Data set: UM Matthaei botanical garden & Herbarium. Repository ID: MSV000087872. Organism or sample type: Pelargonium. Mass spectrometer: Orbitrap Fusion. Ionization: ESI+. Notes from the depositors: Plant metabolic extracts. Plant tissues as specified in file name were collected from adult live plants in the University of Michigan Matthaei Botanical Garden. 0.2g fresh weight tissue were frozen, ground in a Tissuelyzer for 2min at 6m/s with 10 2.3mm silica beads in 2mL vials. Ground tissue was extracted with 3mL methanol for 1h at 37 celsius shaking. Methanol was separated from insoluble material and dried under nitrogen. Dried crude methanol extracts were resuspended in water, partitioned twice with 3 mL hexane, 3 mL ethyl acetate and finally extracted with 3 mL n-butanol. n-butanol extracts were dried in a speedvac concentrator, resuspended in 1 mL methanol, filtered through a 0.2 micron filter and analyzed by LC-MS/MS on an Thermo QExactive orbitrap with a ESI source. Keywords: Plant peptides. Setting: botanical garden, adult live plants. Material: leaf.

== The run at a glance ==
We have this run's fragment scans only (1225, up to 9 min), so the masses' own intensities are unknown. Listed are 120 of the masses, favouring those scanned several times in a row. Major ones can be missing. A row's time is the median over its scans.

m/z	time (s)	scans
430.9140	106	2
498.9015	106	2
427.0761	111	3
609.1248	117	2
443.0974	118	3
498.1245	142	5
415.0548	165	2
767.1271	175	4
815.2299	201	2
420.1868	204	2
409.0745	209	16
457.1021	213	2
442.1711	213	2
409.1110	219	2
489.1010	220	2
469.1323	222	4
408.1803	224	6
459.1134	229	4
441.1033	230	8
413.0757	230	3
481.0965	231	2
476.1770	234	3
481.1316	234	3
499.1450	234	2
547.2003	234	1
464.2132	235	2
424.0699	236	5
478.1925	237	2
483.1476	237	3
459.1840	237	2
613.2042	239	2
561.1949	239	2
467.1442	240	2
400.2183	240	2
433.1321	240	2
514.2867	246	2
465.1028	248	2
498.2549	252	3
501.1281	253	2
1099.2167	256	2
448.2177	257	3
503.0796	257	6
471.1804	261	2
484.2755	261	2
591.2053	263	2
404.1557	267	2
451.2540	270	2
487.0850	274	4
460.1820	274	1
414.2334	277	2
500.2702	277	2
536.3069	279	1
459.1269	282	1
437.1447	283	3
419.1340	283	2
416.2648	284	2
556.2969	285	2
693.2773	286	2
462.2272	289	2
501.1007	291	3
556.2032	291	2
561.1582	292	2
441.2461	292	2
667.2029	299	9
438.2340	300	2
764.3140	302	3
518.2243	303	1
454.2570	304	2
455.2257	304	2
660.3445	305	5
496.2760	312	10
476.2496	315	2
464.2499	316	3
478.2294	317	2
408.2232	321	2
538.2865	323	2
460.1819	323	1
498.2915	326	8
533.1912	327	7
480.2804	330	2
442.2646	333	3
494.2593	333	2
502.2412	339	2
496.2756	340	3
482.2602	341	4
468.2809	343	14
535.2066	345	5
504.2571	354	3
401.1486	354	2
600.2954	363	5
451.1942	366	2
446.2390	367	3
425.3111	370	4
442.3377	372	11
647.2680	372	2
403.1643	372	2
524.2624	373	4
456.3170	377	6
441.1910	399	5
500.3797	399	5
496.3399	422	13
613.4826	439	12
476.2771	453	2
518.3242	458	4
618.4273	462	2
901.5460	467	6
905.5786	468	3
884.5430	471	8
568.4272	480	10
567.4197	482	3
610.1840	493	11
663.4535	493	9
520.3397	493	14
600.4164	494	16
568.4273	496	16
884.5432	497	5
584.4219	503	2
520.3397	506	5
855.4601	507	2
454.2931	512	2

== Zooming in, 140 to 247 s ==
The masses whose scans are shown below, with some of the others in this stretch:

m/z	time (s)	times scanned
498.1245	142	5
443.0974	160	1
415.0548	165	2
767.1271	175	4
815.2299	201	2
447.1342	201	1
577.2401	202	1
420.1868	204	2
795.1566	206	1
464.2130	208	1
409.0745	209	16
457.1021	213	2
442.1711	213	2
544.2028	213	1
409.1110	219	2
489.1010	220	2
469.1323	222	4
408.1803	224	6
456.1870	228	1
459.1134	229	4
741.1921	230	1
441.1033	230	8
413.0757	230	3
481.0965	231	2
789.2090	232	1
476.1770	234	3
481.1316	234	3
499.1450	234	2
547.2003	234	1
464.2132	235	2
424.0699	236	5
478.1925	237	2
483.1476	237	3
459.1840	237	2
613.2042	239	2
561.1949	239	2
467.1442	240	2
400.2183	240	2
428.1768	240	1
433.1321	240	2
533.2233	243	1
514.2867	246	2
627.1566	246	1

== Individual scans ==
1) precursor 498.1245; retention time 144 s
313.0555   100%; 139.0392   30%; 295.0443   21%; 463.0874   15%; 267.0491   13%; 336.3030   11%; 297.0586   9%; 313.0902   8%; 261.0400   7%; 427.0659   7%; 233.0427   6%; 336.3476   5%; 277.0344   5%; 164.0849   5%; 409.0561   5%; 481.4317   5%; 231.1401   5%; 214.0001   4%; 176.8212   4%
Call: Ion C21H24NO13+, likely [M+NH4]+ of C21H20O13; structure open. Likely class: Flavonoids.
Possible structures for C21H20O13 [M+NH4]+ (probability):
- O=C1OC(C(O)CO)C2(O)Oc3cc(O)c4c(c3C12O)OC(c1cc(O)c(O)c(O)c1)C(O)C4: 49%
- O=C1OC(C(O)COc2c(O)cc(O)c3c2OC(c2cc(O)c(O)c(O)c2)C(O)C3)C(O)=C1O: 9%
- other: 42%
Peaks:
- 139.0392 C7H7O3+
- 261.0400 C13H9O6+
- 277.0344 C13H9O7+
- 295.0443 C13H11O8+
- 313.0555 C13H13O9+
- 409.0561 C21H13O9+
- 427.0659 C21H15O10+
- 463.0874 C21H19O12+

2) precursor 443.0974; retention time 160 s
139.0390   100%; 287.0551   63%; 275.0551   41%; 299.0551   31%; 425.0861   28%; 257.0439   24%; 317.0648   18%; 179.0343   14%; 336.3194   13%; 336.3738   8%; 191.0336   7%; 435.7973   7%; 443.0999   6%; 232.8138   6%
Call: The ion is C22H19O10+. Likely class: Flavonoids.
Peaks:
- 139.0390 C7H7O3+
- 179.0343 C9H7O4+
- 191.0336 C10H7O4+
- 257.0439 C14H9O5+
- 275.0551 C14H11O6+
- 287.0551 C15H11O6+
- 299.0551 C16H11O6+
- 317.0648 C16H13O7+
- 425.0861 C22H17O9+
- 443.0999 C22H19O10+ (precursor)

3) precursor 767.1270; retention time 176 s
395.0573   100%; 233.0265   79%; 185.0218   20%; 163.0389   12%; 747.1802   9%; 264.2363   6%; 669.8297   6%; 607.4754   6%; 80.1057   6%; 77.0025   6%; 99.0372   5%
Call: The ion is C30H32NaO22+. Likely class: Organooxygen compounds.
Peaks:
- 163.0389 C9H7O3+
- 185.0218 C9H6NaO3+
- 233.0265 C6H10NaO8+

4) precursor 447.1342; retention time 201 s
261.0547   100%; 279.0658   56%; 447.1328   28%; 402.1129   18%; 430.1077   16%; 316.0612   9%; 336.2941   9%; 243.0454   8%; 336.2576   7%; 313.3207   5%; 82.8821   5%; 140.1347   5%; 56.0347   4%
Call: Precursor loses NH3 to 430.1077, CH3NO to 402.1129. Formula candidates: C28H19N2O4+ 0.55; C22H25Cl2N4O2+ 0.25; C20H23N4O6S+ 0.09. Under C28H19N2O4+: fragments: 430.1077 C28H16NO4+, 402.1129 C27H16NO3+, 316.0612 C19H10NO4+, 279.0658 C17H11O4+, 261.0547 C17H9O3+. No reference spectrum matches.

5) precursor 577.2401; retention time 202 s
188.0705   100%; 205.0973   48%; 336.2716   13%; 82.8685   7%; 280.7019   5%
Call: Ion C28H37N2O11+, likely [M+H]+ of C28H36N2O11; structure open. A better scan would help confirm this.
Peaks:
- 188.0705 C11H10NO2+
- 205.0973 C11H13N2O2+

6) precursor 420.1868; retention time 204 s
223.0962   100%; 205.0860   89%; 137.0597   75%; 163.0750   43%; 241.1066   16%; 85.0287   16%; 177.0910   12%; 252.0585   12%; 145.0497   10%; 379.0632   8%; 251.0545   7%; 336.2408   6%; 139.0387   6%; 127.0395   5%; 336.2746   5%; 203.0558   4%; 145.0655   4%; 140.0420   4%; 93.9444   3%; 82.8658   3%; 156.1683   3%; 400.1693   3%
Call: Ion C18H30NO10+, likely [M+NH4]+ of C18H26O10; structure open.
Peaks:
- 85.0287 C4H5O2+
- 127.0395 C6H7O3+
- 137.0597 C8H9O2+
- 139.0387 C7H7O3+
- 145.0497 C6H9O4+
- 163.0750 C10H11O2+
- 177.0910 C11H13O2+
- 203.0558 C8H11O6+
- 205.0860 C12H13O3+
- 223.0962 C12H15O4+
- 241.1066 C12H17O5+

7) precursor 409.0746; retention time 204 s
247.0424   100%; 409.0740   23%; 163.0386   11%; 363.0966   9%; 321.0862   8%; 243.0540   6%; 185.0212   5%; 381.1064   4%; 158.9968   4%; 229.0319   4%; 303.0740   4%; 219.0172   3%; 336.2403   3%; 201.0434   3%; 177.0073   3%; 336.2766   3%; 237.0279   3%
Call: [M+Na]+ of C16H18O11; best candidate, uncertain: O-Feruloylgalactaric acid, COc1cc(C=CC(=O)OC(C(=O)O)C(O)C(O)C(O)C(=O)O)ccc1O. A better scan would help confirm this.
Possible structures for C16H18O11 [M+Na]+ (probability):
- O-Feruloylgalactaric acid, COc1cc(C=CC(=O)OC(C(=O)O)C(O)C(O)C(O)C(=O)O)ccc1O: 60%
- other: 40%
Peaks:
- 163.0386 C9H7O3+
- 185.0212 C9H6NaO3+
- 247.0424 C7H12NaO8+
- 409.0740 C16H18NaO11+ (precursor)

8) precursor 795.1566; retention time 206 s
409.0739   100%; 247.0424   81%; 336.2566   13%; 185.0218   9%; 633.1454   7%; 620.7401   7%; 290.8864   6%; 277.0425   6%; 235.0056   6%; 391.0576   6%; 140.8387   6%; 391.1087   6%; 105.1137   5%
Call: Ion C32H36NaO22+, likely [2M+Na]+ of C16H18O11; structure open. Another ion of the same compound would help confirm this.
Peaks:
- 185.0218 C9H6NaO3+
- 235.0056 C5H8NaO9+
- 247.0424 C7H12NaO8+
- 409.0739 C16H18NaO11+

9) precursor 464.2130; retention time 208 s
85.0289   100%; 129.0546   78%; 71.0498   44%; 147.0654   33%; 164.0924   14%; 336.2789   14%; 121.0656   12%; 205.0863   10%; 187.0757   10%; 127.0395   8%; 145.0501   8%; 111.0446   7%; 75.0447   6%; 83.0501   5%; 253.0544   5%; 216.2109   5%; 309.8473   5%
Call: Ion C20H34NO11+, likely [M+NH4]+ of C20H30O11; structure open. Likely class: Organooxygen compounds.
Possible structures for C20H30O11 [M+NH4]+ (probability):
- crosatoside B, CC1OC(OC2C(OCCc3ccc(O)cc3)OC(CO)C(O)C2O)C(O)C(O)C1O: 8%
- CC1OC(OCC2OC(Oc3ccc(CCO)cc3)C(O)C(O)C2O)C(O)C(O)C1O: 7%
- CC1OC(OCC2OC(OCCc3ccc(O)cc3)C(O)C(O)C2O)C(O)C(O)C1O: 5%
- other: 80%
Peaks:
- 71.0498 C4H7O+
- 75.0447 C3H7O2+
- 83.0501 C5H7O+
- 85.0289 C4H5O2+
- 111.0446 C6H7O2+
- 121.0656 C8H9O+
- 127.0395 C6H7O3+
- 129.0546 C6H9O3+
- 145.0501 C6H9O4+
- 147.0654 C6H11O4+
- 164.0924 C6H14NO4+
- 187.0757 C12H11O2+
- 205.0863 C12H13O3+

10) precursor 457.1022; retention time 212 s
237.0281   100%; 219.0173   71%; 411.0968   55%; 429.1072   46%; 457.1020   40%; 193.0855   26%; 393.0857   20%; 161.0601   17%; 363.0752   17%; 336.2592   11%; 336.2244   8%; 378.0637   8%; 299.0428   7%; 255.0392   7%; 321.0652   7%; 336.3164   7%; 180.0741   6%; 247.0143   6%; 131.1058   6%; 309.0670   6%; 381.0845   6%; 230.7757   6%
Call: Likely metal adduct ion.

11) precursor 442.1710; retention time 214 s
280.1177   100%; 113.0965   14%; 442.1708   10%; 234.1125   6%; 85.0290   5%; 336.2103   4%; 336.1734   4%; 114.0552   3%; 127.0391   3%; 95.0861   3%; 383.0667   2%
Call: Tentative composition C20H28NO10+.
Peaks:
- 85.0290 C4H5O2+
- 113.0965 C7H13O+
- 234.1125 C13H16NO3+
- 280.1177 C14H18NO5+
- 442.1708 C20H28NO10+ (precursor)

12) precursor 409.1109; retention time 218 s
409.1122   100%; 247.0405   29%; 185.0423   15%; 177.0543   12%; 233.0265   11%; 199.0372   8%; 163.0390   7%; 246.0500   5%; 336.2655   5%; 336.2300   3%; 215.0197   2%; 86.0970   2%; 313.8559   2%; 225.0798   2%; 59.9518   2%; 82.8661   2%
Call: The ion is C17H22NaO10+. A better scan would help confirm this.
Possible structures for C17H22O10 [M+Na]+ (probability):
- Sinapic acid O-glucoside, COc1cc(C=CC(=O)O)cc(OC)c1OC1OC(CO)C(O)C(O)C1O: 9%
- COC(=O)CCc1cc2c(cc1OC1OC(CO)C(O)C(O)C1O)OCO2: 4%
- Sinapoylhexoside, COc1cc(C=CC(=O)OC2OC(CO)C(O)C(O)C2O)cc(OC)c1O: 3%
- other: 84%
Peaks:
- 163.0390 C9H7O3+
- 177.0543 C10H9O3+
- 185.0423 C6H10NaO5+
- 199.0372 C10H8NaO3+
- 215.0197 C8H7O7+
- 233.0265 C6H10NaO8+
- 246.0500 C11H11NaO5+•
- 409.1122 C17H22NaO10+ (precursor)

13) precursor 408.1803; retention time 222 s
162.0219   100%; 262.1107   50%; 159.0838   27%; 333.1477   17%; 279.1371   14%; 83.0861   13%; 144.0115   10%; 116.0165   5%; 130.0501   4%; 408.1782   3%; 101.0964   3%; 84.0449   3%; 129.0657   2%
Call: Ion C16H30N3O7S+, likely [M+H]+ of C16H29N3O7S; structure open. Likely class: Carboxylic acids and derivatives.
Peaks:
- 83.0861 C6H11+
- 116.0165 C4H6NOS+
- 144.0115 C5H6NO2S+
- 159.0838 C8H15OS+
- 162.0219 C5H8NO3S+
- 262.1107 C11H20NO4S+
- 279.1371 C11H23N2O4S+
- 333.1477 C14H25N2O5S+
- 408.1782 C16H30N3O7S+ (precursor)

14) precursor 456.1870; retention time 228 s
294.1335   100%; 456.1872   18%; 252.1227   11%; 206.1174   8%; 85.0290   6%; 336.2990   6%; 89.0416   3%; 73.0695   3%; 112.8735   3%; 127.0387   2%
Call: Ion C21H30NO10+, likely [M+H]+ of C21H29NO10; structure open.
Peaks:
- 85.0290 C4H5O2+
- 206.1174 C12H16NO2+
- 252.1227 C13H18NO4+
- 294.1335 C15H20NO5+
- 456.1872 C21H30NO10+ (precursor)

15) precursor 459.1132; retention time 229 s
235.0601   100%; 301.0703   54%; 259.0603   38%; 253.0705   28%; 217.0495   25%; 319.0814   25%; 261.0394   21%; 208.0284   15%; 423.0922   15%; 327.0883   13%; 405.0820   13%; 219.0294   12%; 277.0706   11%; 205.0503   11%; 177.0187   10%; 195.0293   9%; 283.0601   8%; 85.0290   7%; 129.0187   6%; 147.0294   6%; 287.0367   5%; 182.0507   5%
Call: The ion is C19H23O13+.
Peaks:
- 85.0290 C4H5O2+
- 129.0187 C5H5O4+
- 147.0294 C5H7O5+
- 177.0187 C9H5O4+
- 195.0293 C9H7O5+
- 205.0503 C11H9O4+
- 217.0495 C12H9O4+
- 219.0294 C11H7O5+
- 235.0601 C12H11O5+
- 253.0705 C12H13O6+
- 259.0603 C14H11O5+
- 261.0394 C13H9O6+
- 277.0706 C14H13O6+
- 283.0601 C16H11O5+
- 301.0703 C16H13O6+
- 319.0814 C16H15O7+
- 327.0883 C18H15O6+
- 405.0820 C19H17O10+
- 423.0922 C19H19O11+

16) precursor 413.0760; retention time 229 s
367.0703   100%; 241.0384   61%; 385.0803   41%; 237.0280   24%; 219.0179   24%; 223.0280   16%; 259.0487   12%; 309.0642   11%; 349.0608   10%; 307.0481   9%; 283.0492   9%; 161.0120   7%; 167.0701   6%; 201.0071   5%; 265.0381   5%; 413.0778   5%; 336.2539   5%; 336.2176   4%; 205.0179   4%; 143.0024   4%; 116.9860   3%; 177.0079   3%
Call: Likely metal adduct ion.

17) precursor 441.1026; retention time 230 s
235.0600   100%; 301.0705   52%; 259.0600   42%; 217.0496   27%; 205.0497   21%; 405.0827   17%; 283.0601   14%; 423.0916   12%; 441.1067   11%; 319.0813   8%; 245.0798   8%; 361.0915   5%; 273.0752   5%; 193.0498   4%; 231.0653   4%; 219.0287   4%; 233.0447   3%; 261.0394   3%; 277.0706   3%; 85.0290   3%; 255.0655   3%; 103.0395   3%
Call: Ion C19H21O12+, likely [M+H]+ of C19H20O12; structure open. Likely class: Benzopyrans.
Possible structures for C19H20O12 [M+H]+ (probability):
- Cc1cc(=O)c2c(O)c(C3OC(COC(=O)CC(=O)O)C(O)C(O)C3O)c(O)cc2o1 (in silico): 8%
- Cc1cc(=O)c2c(O)cc(O)c(C3OC(COC(=O)CC(=O)O)C(O)C(O)C3O)c2o1 (in silico): 6%
- other: 86%
Peaks:
- 193.0498 C10H9O4+
- 205.0497 C11H9O4+
- 217.0496 C12H9O4+
- 231.0653 C13H11O4+
- 235.0600 C12H11O5+
- 259.0600 C14H11O5+
- 273.0752 C15H13O5+
- 283.0601 C16H11O5+
- 301.0705 C16H13O6+
- 319.0813 C16H15O7+
- 361.0915 C18H17O8+
- 405.0827 C19H17O10+
- 423.0916 C19H19O11+
- 441.1067 C19H21O12+ (precursor)

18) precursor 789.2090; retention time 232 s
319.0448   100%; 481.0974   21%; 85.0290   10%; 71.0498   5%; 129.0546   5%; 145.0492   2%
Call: [M+H]+ of C33H40O22; a weak lead is CC1OC(Oc2c(-c3cc(O)c(O)c(O)c3)oc3cc(O)cc(O)c3c2=O)C(OC2OC(CO)C(O)C(OC3OC(CO)C(O)C(O)C3O)C2O)C(O)C1O or something close to it.
Peaks:
- 71.0498 C4H7O+
- 85.0290 C4H5O2+
- 129.0546 C6H9O3+
- 319.0448 C15H11O8+
- 481.0974 C21H21O13+

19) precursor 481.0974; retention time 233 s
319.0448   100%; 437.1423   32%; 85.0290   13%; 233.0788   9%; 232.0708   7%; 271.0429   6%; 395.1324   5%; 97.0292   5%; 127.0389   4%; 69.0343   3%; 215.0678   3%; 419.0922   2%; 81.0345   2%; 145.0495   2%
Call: Ion C21H21O13+, likely [M+H]+ of C21H20O13; structure open. Likely class: Flavonoids.
Possible structures for C21H20O13 [M+H]+ (probability):
- Myricetin-3-O-galactoside, O=c1c(OC2OC(CO)C(O)C(O)C2O)c(-c2cc(O)c(O)c(O)c2)oc2cc(O)cc(O)c12: 13%
- Cannabiscitrin, O=c1c(O)c(-c2cc(O)c(O)c(OC3OC(CO)C(O)C(O)C3O)c2)oc2cc(O)cc(O)c12: 7%
- Quercetagitrin, O=c1c(O)c(-c2ccc(O)c(O)c2)oc2cc(OC3OC(CO)C(O)C(O)C3O)c(O)c(O)c12: 5%
- other: 75%
Peaks:
- 85.0290 C4H5O2+
- 97.0292 C5H5O2+
- 319.0448 C15H11O8+

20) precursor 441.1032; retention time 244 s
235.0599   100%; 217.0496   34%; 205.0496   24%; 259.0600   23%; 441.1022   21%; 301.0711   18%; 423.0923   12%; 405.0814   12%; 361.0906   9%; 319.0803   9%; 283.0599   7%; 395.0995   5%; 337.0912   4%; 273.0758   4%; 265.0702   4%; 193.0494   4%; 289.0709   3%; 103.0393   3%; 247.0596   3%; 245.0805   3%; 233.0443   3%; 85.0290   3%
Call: Ion C19H21O12+, likely [M+H]+ of C19H20O12; structure open.
Possible structures for C19H20O12 [M+H]+ (probability):
- Cc1cc(=O)c2c(O)c(C3OC(COC(=O)CC(=O)O)C(O)C(O)C3O)c(O)cc2o1 (in silico): 8%
- Cc1cc(=O)c2c(O)cc(O)c(C3OC(COC(=O)CC(=O)O)C(O)C(O)C3O)c2o1 (in silico): 6%
- other: 86%
Peaks:
- 205.0496 C11H9O4+
- 217.0496 C12H9O4+
- 235.0599 C12H11O5+
- 259.0600 C14H11O5+
- 273.0758 C15H13O5+
- 283.0599 C16H11O5+
- 301.0711 C16H13O6+
- 337.0912 C16H17O8+
- 395.0995 C18H19O10+
- 405.0814 C19H17O10+
- 423.0923 C19H19O11+
- 441.1022 C19H21O12+ (precursor)

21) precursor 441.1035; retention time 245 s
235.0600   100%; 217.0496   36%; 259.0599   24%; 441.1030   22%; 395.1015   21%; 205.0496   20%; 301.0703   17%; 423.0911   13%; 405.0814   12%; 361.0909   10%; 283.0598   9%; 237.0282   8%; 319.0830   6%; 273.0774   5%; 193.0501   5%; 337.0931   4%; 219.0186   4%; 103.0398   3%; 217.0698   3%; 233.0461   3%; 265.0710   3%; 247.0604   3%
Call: Ion C19H21O12+, likely [M+H]+ of C19H20O12; structure open. Likely class: Benzopyrans.
Possible structures for C19H20O12 [M+H]+ (probability):
- Cc1cc(=O)c2c(O)c(C3OC(COC(=O)CC(=O)O)C(O)C(O)C3O)c(O)cc2o1 (in silico): 8%
- Cc1cc(=O)c2c(O)cc(O)c(C3OC(COC(=O)CC(=O)O)C(O)C(O)C3O)c2o1 (in silico): 6%
- other: 86%
Peaks:
- 193.0501 C10H9O4+
- 205.0496 C11H9O4+
- 217.0496 C12H9O4+
- 235.0600 C12H11O5+
- 259.0599 C14H11O5+
- 273.0774 C15H13O5+
- 283.0598 C16H11O5+
- 301.0703 C16H13O6+
- 319.0830 C16H15O7+
- 337.0931 C16H17O8+
- 361.0909 C18H17O8+
- 405.0814 C19H17O10+
- 423.0911 C19H19O11+
- 441.1030 C19H21O12+ (precursor)

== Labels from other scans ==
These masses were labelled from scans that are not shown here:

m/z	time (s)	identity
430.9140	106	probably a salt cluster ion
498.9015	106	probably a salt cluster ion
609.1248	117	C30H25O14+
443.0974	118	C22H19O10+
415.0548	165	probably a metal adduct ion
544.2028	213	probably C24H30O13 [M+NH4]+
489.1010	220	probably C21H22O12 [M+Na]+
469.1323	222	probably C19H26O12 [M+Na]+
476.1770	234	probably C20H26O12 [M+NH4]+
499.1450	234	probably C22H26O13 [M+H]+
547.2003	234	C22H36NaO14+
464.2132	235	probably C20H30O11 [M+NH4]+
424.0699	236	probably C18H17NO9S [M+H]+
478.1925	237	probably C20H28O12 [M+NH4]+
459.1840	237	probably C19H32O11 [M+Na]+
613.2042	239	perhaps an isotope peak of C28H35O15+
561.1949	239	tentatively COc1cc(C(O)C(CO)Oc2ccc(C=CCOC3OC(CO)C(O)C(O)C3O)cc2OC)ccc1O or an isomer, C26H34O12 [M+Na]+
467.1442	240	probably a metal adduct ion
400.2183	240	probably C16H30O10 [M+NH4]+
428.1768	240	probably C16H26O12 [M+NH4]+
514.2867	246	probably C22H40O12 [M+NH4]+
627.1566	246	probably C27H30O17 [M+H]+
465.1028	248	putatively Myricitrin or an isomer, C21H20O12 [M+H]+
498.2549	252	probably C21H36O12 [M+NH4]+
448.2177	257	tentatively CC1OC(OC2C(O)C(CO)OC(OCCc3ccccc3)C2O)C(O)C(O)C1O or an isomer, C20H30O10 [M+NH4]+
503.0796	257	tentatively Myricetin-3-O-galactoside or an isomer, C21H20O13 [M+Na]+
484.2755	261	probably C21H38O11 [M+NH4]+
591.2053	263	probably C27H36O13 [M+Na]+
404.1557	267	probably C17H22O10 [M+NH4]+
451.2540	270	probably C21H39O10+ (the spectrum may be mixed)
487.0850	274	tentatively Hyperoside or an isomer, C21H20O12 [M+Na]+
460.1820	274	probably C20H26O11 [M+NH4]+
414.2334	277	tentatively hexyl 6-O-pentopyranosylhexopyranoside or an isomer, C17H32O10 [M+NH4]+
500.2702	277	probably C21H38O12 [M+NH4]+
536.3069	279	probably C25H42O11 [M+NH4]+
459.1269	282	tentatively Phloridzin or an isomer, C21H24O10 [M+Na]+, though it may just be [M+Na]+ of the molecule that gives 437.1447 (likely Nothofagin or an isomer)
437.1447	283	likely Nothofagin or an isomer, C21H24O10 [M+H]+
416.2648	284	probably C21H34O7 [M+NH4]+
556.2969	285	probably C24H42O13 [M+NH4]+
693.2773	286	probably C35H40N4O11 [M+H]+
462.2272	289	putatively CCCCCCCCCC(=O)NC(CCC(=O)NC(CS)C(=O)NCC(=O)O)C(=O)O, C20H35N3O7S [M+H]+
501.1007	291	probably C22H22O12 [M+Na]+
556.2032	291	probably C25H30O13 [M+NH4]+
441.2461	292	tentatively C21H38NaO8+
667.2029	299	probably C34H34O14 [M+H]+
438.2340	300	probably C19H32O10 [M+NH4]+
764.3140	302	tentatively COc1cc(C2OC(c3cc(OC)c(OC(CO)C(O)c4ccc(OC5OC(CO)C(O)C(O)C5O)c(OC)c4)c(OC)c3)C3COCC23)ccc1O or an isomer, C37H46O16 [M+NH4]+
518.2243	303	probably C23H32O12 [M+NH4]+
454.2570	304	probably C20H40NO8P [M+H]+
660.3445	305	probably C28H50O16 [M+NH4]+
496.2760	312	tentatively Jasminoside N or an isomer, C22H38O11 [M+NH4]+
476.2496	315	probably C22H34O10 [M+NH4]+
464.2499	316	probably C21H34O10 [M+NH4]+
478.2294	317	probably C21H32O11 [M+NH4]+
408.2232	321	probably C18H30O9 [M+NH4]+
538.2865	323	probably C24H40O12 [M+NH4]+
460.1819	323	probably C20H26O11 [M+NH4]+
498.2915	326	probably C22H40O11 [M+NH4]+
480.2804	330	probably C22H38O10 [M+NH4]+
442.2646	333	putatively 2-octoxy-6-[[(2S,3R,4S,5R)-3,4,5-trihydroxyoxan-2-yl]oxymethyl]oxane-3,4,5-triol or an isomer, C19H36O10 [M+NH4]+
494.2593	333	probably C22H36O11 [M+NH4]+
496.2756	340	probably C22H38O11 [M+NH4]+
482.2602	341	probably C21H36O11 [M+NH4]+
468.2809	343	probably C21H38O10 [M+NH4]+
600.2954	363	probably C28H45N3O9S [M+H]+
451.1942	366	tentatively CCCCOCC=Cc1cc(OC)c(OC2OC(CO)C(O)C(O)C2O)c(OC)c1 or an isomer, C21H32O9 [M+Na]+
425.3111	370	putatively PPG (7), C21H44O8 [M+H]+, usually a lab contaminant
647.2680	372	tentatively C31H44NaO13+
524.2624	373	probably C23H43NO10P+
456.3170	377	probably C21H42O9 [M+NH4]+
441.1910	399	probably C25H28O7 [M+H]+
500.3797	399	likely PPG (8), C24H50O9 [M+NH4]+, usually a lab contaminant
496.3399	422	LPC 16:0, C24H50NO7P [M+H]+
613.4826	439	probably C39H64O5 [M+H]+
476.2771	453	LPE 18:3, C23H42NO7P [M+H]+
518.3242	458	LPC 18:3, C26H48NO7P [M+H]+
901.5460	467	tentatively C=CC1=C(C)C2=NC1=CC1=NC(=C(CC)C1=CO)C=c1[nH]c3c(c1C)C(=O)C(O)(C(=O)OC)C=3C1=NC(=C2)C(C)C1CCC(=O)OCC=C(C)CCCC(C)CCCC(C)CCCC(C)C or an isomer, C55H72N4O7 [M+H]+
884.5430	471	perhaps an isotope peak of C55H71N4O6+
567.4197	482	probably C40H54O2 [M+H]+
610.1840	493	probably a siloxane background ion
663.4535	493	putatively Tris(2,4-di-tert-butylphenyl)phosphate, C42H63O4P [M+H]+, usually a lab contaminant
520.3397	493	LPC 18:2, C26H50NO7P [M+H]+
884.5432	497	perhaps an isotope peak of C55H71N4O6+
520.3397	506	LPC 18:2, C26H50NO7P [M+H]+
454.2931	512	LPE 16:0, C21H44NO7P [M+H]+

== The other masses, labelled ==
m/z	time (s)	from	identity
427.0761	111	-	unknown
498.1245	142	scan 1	probably C21H20O13 [M+NH4]+
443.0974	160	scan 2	C22H19O10+
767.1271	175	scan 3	C30H32NaO22+
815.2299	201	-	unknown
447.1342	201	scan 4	unknown
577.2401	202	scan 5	probably C28H36N2O11 [M+H]+
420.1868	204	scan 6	probably C18H26O10 [M+NH4]+
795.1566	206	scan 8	probably C16H18O11 [2M+Na]+
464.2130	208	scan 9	probably C20H30O11 [M+NH4]+
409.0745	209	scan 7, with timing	probably [M+Na]+ of the molecule that gives 795.1566 (C16H18O11)
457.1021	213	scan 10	probably a metal adduct ion
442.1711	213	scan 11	tentatively C20H28NO10+
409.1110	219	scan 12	probably C17H22NaO10+
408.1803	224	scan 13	probably C16H29N3O7S [M+H]+
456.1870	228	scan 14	probably C21H29NO10 [M+H]+
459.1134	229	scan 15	C19H23O13+
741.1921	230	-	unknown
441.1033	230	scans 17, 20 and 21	probably C19H20O12 [M+H]+
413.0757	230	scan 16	probably a metal adduct ion
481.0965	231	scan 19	probably C21H20O13 [M+H]+
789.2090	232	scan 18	tentatively CC1OC(Oc2c(-c3cc(O)c(O)c(O)c3)oc3cc(O)cc(O)c3c2=O)C(OC2OC(CO)C(O)C(OC3OC(CO)C(O)C(O)C3O)C2O)C(O)C1O or an isomer, C33H40O22 [M+H]+
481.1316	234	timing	probably [M+Na]+ of the molecule that gives 476.1770 (C20H26O12)
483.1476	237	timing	probably [M+Na]+ of the molecule that gives 478.1925 (C20H28O12)
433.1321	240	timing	probably [M+Na]+ of the molecule that gives 428.1768 (C16H26O12)
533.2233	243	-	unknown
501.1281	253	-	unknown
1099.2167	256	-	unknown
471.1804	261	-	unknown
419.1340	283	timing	probably [M+H-H2O]+ of the molecule that gives 437.1447 (likely Nothofagin or an isomer)
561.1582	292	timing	probably [M+Na]+ of the molecule that gives 556.2032 (C25H30O13)
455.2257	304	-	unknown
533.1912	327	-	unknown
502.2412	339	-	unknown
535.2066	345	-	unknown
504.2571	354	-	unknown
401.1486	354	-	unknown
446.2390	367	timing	probably [M+NH4]+ of the molecule that gives 451.1942 (C21H32O9)
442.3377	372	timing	probably [M+NH4]+ of the molecule that gives 425.3111 (putatively PPG (7)), usually a lab contaminant
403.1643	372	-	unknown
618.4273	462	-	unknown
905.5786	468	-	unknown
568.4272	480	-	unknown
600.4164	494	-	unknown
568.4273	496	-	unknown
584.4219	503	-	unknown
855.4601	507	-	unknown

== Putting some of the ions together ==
- At 206 s, 2 masses probably come from one molecule, C16H18O11: 795.1566 [2M+Na]+ and 409.0745 [M+Na]+.
- At 234 s, 2 masses probably come from one molecule, C20H26O12: 476.1770 [M+NH4]+ and 481.1316 [M+Na]+.
- At 237 s, 2 masses probably come from one molecule, C20H28O12: 478.1925 [M+NH4]+ and 483.1476 [M+Na]+.
- At 240 s, 2 masses probably come from one molecule, C16H26O12: 428.1768 [M+NH4]+ and 433.1321 [M+Na]+.
- At 283 s, 2 masses probably come from one molecule, likely Nothofagin or an isomer (C21H24O10): 437.1447 [M+H]+ and 419.1340 [M+H-H2O]+.
- At 291 s, 2 masses probably come from one molecule, C25H30O13: 556.2032 [M+NH4]+ and 561.1582 [M+Na]+.
- At 366 s, 2 masses probably come from one molecule, tentatively CCCCOCC=Cc1cc(OC)c(OC2OC(CO)C(O)C(O)C2O)c(OC)c1 or an isomer (C21H32O9): 451.1942 [M+Na]+ and 446.2390 [M+NH4]+.
- At 370 s, 2 masses probably come from one molecule, putatively PPG (7) (C21H44O8), usually a lab contaminant: 425.3111 [M+H]+ and 442.3377 [M+NH4]+.